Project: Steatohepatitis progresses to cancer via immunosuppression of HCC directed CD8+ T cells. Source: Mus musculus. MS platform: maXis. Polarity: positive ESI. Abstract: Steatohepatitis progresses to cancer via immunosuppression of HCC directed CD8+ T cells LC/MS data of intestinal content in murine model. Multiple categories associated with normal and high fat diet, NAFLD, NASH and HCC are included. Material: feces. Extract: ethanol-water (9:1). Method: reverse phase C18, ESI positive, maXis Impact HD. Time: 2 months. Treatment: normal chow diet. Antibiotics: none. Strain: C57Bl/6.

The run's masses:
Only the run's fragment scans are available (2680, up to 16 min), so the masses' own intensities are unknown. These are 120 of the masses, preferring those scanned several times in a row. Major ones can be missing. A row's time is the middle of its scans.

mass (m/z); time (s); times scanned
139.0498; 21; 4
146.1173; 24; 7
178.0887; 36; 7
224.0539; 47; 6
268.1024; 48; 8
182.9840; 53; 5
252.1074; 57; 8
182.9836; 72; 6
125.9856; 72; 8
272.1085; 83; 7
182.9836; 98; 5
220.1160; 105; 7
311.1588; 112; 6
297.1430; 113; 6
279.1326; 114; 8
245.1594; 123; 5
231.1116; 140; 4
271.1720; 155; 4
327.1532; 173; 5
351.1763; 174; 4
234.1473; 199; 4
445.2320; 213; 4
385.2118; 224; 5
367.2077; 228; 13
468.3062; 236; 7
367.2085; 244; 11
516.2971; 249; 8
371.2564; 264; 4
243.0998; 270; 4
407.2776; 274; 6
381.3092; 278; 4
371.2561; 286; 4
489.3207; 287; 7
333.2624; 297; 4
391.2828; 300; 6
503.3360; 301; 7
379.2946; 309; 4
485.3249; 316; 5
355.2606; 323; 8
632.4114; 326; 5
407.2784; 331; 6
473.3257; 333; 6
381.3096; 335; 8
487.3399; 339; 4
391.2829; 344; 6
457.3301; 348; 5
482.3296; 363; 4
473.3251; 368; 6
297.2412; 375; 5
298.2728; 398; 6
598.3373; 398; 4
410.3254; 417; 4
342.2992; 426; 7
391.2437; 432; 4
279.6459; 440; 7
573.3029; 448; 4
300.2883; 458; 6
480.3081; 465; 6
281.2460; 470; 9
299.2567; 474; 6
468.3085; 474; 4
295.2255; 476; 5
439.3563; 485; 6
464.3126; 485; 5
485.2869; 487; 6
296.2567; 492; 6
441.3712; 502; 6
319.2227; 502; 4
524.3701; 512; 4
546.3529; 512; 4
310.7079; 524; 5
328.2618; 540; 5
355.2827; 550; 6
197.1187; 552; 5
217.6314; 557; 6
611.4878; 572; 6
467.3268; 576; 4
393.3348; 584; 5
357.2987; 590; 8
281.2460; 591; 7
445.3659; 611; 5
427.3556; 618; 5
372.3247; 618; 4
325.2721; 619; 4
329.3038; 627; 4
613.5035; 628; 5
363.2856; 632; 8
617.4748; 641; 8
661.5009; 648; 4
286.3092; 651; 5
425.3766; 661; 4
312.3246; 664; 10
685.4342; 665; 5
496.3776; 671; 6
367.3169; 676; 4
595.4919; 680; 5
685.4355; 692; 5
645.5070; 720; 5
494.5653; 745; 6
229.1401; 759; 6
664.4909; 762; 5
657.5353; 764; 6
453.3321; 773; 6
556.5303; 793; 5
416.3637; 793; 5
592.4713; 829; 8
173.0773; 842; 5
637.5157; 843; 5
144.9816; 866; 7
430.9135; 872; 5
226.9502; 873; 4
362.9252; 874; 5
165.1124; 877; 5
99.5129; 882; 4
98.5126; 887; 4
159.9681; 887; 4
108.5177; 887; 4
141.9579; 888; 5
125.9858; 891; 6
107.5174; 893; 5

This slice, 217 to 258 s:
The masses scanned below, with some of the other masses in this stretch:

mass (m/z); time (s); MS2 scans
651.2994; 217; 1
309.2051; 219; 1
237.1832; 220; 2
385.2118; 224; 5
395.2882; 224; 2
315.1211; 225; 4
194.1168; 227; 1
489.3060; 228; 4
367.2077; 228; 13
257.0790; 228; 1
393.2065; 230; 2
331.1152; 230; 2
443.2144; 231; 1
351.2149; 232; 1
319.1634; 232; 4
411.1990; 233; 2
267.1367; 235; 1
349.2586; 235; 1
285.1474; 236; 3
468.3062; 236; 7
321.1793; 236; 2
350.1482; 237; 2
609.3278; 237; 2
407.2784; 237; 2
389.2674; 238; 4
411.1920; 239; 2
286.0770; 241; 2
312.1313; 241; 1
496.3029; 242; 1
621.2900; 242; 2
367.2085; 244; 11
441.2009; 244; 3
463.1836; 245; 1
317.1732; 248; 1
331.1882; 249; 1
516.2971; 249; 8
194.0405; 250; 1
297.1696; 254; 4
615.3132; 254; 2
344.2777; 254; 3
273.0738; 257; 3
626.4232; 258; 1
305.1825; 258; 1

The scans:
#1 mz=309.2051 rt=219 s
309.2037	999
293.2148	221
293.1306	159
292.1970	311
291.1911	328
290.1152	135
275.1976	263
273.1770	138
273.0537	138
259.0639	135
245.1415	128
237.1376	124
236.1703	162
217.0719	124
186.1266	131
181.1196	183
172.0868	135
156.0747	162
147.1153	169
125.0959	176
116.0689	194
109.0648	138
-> Best ion formula, uncertain: C18H29O4+. A better scan would help confirm this. Much of the strong signal is not assigned to this ion.

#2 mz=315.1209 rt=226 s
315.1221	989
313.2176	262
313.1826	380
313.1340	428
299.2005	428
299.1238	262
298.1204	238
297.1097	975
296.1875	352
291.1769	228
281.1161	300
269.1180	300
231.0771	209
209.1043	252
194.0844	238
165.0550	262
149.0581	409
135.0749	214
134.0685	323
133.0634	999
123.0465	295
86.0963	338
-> Precursor loses H2O to 297.1097. Small ions: 86.0963 C5H12N+. Possible markers: 86.0963 (leucine or isoleucine immonium). No confident formula. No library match.

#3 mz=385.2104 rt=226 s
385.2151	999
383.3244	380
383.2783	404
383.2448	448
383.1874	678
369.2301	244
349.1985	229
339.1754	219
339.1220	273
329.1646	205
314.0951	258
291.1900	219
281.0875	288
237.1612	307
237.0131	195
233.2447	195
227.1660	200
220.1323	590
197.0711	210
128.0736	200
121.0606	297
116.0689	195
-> Best ion formula, uncertain: C22H29N2O4+. A better scan would help confirm this. Much of the strong signal is not assigned to this ion.

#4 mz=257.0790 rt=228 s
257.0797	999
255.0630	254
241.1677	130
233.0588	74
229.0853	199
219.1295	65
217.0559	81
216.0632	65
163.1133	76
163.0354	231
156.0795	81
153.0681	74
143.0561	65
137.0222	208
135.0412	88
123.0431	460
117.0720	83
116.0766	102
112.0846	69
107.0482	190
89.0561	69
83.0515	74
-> Precursor loses CO to 229.0853. Ranked ion formulas (unconfirmed): C10H14ClN4O2+ 0.08. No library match.

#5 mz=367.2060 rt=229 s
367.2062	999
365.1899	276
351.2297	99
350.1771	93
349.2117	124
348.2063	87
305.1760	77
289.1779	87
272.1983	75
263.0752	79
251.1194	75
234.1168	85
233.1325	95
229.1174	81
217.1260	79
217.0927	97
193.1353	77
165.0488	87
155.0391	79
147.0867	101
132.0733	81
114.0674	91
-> Best ion formula, uncertain: C20H31O6+. A better scan would help confirm this.

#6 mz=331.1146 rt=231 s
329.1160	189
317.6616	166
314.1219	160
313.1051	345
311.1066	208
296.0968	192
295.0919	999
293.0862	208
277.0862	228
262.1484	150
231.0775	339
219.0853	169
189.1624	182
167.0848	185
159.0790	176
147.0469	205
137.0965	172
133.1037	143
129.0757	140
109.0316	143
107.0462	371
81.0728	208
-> Best ion formula, uncertain: C18H19O6+. A better scan would help confirm this.

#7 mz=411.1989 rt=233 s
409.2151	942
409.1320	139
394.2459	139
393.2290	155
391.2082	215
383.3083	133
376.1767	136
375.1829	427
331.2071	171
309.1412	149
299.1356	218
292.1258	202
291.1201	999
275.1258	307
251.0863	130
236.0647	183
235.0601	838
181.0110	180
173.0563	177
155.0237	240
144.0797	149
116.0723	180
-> Best ion formula, uncertain: C21H31O8+. A better scan would help confirm this.

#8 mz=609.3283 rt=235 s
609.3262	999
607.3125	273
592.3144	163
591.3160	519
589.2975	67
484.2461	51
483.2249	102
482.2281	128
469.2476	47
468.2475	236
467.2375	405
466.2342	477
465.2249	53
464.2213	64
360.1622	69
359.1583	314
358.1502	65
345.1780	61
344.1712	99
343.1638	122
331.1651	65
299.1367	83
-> C33H45N4O7+; most likely C33H44N4O7 as [M+H]+. No structure assigned.
Assigned peaks: 464.2213 C31H30NO3+; 465.2249 C28H33O6+ (C5H12N4O lost); 467.2375 C28H35O6+ (C5H10N4O lost); 591.3160 C33H43N4O6+ (H2O lost); 609.3262 precursor

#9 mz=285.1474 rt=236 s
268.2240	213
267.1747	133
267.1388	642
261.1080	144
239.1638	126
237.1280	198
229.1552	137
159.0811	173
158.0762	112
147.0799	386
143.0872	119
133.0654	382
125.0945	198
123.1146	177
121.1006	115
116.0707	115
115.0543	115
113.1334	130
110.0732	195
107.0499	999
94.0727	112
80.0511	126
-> Composition C18H21O3+; not identified further.
Assigned peaks: 107.0499 C7H7O+ (C11H14O2 lost); 115.0543 C9H7+ (C9H14O3 lost); 121.1006 C9H13+ (C9H8O3 lost); 123.1146 C9H15+ (C9H6O3 lost); 125.0945 C8H13O+ (C10H8O2 lost); 133.0654 C9H9O+ (C9H12O2 lost); 147.0799 C10H11O+ (C8H10O2 lost); 159.0811 C11H11O+ (C7H10O2 lost); 229.1552 C16H21O+ (C2O2 lost); 237.1280 C17H17O+ (CH4O2 lost); 267.1388 C18H19O2+ (H2O lost)

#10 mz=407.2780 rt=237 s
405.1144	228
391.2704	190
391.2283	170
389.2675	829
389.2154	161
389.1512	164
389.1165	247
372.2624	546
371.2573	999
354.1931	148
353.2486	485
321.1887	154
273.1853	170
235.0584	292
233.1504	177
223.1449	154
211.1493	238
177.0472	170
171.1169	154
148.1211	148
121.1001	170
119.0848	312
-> Precursor ion composition C24H39O5+; no structure assigned.
Assigned peaks: 119.0848 C9H11+; 121.1001 C9H13+; 171.1169 C13H15+; 211.1493 C16H19+; 223.1449 C17H19+; 233.1504 C15H21O2+ (C9H18O3 lost); 273.1853 C18H25O2+ (C6H14O3 lost); 353.2486 C24H33O2+ (3 H2O lost); 371.2573 C24H35O3+ (2 H2O lost); 389.2675 C24H37O4+ (H2O lost)

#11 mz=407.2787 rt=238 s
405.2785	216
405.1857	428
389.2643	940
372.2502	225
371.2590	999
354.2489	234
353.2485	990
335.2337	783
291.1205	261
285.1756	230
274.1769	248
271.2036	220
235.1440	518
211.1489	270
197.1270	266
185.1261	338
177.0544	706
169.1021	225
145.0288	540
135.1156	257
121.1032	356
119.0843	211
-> Composition C24H39O5+; not identified further.
Assigned peaks: 119.0843 C9H11+; 135.1156 C10H15+; 145.0288 C9H5O2+; 169.1021 C13H13+; 177.0544 C10H9O3+; 211.1489 C16H19+; 271.2036 C19H27O+ (C5H12O4 lost); 335.2337 C24H31O+; 353.2485 C24H33O2+ (3 H2O lost); 371.2590 C24H35O3+ (2 H2O lost); 389.2643 C24H37O4+ (H2O lost)

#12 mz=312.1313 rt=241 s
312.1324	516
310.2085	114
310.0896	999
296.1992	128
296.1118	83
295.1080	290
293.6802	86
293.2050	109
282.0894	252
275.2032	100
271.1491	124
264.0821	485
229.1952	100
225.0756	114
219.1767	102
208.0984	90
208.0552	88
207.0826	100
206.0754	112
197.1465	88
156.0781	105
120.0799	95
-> Best ion formula, uncertain: C17H18N3O3+. A better scan would help confirm this.

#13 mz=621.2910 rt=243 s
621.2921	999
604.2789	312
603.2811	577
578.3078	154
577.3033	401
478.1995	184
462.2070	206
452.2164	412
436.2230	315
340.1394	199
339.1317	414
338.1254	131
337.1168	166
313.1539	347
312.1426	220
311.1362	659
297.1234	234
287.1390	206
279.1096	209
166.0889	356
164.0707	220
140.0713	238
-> C33H41N4O8+; most likely C33H40N4O8 as [M+H]+. No structure assigned. Class: Tetrapyrroles and derivatives.
Assigned peaks: 140.0713 C7H10NO2+; 164.0707 C9H10NO2+; 312.1426 C15H22NO6+; 337.1168 C19H17N2O4+; 577.3033 C32H41N4O6+ (CO2 lost); 603.2811 C33H39N4O7+ (H2O lost)

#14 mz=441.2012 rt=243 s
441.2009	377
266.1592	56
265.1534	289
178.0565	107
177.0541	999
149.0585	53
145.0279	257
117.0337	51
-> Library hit: Diferuloyl putrescine; C24H28N2O6; [M+H]+; COc1cc(C=CC(=O)NCCCCNC(=O)C=Cc2ccc(O)c(OC)c2)ccc1O.
Assigned peaks: 117.0337 C8H5O+; 145.0279 C9H5O2+; 149.0585 C9H9O2+ from *C=Cc1ccc(O)c(OC)c1; 177.0541 C10H9O3+ feruloyl acylium; 265.1534 C14H21N2O3+ from *NCCCCNC(=O)C=Cc1ccc(O)c(OC)c1; 441.2009 precursor

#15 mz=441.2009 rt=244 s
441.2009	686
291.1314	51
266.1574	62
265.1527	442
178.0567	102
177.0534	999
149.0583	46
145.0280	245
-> Neutral formula C24H28N2O6 ([M+H]+); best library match Diferuloyl putrescine, SMILES COc1cc(C=CC(=O)NCCCCNC(=O)C=Cc2ccc(O)c(OC)c2)ccc1O.
Assigned peaks: 145.0280 C9H5O2+; 149.0583 C9H9O2+ from *C=Cc1ccc(O)c(OC)c1; 177.0534 C10H9O3+ feruloyl acylium; 265.1527 C14H21N2O3+ from *NCCCCNC(=O)C=Cc1ccc(O)c(OC)c1; 441.2009 precursor

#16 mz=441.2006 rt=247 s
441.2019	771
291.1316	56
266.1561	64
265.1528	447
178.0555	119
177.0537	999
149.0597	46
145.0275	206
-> Neutral formula C24H28N2O6 ([M+H]+); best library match Diferuloyl putrescine, SMILES Oc1ccc(C=CC(=O)NCCCCNC(=O)C=Cc2ccc(O)c(OC)c2)cc1OC.
Assigned peaks: 145.0275 C9H5O2+; 149.0597 C9H9O2+ from *C=Cc1ccc(O)c(OC)c1; 177.0537 C10H9O3+ feruloyl acylium; 265.1528 C14H21N2O3+ from *NCCCCNC(=O)C=Cc1ccc(O)c(OC)c1; 441.2019 precursor

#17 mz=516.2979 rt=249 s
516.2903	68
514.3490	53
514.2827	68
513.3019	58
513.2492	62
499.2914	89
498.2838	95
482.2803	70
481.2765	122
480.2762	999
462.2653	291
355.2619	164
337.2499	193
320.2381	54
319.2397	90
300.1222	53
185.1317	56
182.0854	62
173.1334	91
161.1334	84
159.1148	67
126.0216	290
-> Formula C26H45NO7S, ion [M+H]+. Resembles taurohyocholic acid (CC(CCC(=O)NCCS(=O)(=O)O)C1CCC2C3C(O)C(O)C4CC(O)CCC4(C)C3CCC12C) but not peak for peak; possibly an isomer.
Assigned peaks: 126.0216 C2H8NO3S+; 319.2397 C24H31+; 337.2499 C24H33O+; 462.2653 C26H40NO4S+ (3 H2O lost); 480.2762 C26H42NO5S+ (2 H2O lost); 498.2838 C26H44NO6S+ (H2O lost); 516.2903 precursor

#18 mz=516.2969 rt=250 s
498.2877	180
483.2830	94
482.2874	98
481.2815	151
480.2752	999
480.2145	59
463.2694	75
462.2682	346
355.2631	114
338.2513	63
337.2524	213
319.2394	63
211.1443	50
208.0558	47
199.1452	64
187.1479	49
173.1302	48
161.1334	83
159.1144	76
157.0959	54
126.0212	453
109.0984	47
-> Tentative: taurohyocholic acid (C26H45NO7S, [M+H]+), CC(CCC(=O)NCCS(=O)(=O)O)C1CCC2C3C(O)C(O)C4CC(O)CCC4(C)C3CCC12C, or a close isomer.
Assigned peaks: 126.0212 C2H8NO3S+; 319.2394 C24H31+; 462.2682 C26H40NO4S+ (3 H2O lost); 480.2752 C26H42NO5S+ (2 H2O lost); 498.2877 C26H44NO6S+ (H2O lost)

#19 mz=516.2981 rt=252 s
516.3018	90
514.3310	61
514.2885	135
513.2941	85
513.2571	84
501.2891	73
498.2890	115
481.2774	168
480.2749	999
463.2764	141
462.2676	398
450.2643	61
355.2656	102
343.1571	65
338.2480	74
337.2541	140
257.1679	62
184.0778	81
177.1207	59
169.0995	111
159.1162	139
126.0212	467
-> Level 3: C26H45NO7S | [M+H]+ | taurohyocholic acid or isomer | CC(CCC(=O)NCCS(=O)(=O)O)C1CCC2C3C(O)C(O)C4CC(O)CCC4(C)C3CCC12C.
Assigned peaks: 126.0212 C2H8NO3S+; 355.2656 C21H39O2S+ (C5H7NO5 lost); 450.2643 C25H40NO4S+; 462.2676 C26H40NO4S+ (3 H2O lost); 480.2749 C26H42NO5S+ (2 H2O lost); 498.2890 C26H44NO6S+ (H2O lost); 516.3018 precursor

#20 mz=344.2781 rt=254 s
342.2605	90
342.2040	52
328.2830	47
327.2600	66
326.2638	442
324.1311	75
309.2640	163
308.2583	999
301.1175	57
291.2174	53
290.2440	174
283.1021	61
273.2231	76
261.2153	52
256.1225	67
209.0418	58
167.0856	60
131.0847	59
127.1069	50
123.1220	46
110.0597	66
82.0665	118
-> Best ion formula, uncertain: C19H38NO4+.
Assigned peaks: 82.0665 C5H8N+; 110.0597 C6H8NO+; 131.0847 C10H11+; 308.2583 C19H34NO2+ (2 H2O lost); 326.2638 C19H36NO3+ (H2O lost)

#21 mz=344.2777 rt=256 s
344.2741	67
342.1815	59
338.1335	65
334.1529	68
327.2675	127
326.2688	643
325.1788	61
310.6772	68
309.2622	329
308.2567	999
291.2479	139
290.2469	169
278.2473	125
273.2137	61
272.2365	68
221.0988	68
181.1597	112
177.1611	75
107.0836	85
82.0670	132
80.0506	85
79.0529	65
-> Composition C19H38NO4+; not identified further.
Assigned peaks: 79.0529 C6H7+; 80.0506 C5H6N+; 107.0836 C8H11+; 177.1611 C13H21+; 181.1597 C12H21O+ (C7H17NO3 lost); 272.2365 C19H30N+; 278.2473 C18H32NO+; 290.2469 C19H32NO+ (3 H2O lost); 308.2567 C19H34NO2+ (2 H2O lost); 326.2688 C19H36NO3+ (H2O lost); 344.2741 precursor

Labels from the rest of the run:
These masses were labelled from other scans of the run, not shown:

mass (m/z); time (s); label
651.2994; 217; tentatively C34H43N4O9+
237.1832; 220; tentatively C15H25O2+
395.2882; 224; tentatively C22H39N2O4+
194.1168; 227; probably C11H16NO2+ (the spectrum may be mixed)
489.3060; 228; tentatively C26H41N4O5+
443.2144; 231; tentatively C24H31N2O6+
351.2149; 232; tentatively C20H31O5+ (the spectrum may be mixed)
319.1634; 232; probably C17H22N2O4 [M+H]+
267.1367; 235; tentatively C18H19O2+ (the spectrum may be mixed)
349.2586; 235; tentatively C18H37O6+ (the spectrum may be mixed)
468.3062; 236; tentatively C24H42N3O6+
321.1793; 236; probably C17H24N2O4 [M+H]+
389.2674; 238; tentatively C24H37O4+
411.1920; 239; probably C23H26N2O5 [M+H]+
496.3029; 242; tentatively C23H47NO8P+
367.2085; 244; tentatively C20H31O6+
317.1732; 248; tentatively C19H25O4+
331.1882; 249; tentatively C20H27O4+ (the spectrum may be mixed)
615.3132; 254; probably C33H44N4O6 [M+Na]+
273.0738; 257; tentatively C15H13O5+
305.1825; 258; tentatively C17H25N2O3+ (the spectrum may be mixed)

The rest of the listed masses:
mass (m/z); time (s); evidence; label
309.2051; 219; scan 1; tentatively C18H29O4+ (the spectrum may be mixed)
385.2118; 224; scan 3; tentatively C22H29N2O4+ (the spectrum may be mixed)
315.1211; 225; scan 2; no label
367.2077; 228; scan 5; tentatively C20H31O6+
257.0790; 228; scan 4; no label
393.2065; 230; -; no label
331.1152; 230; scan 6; tentatively C18H19O6+
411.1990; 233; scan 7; tentatively C21H31O8+
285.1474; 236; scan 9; C18H21O3+
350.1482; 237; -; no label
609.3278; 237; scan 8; probably C33H44N4O7 [M+H]+
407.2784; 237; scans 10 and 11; C24H39O5+
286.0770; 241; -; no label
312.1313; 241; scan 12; tentatively C17H18N3O3+
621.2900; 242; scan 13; probably C33H40N4O8 [M+H]+
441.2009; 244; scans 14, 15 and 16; putatively Diferuloyl putrescine, C24H28N2O6 [M+H]+
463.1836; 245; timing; probably [M+Na]+ of the molecule that gives 441.2009 (putatively Diferuloyl putrescine)
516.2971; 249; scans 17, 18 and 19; tentatively taurohyocholic acid or an isomer, C26H45NO7S [M+H]+
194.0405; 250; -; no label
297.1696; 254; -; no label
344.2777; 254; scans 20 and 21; tentatively C19H38NO4+
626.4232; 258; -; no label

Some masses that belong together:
- At 244 s, 2 masses probably come from one molecule, putatively Diferuloyl putrescine (C24H28N2O6): 441.2009 [M+H]+ and 463.1836 [M+Na]+.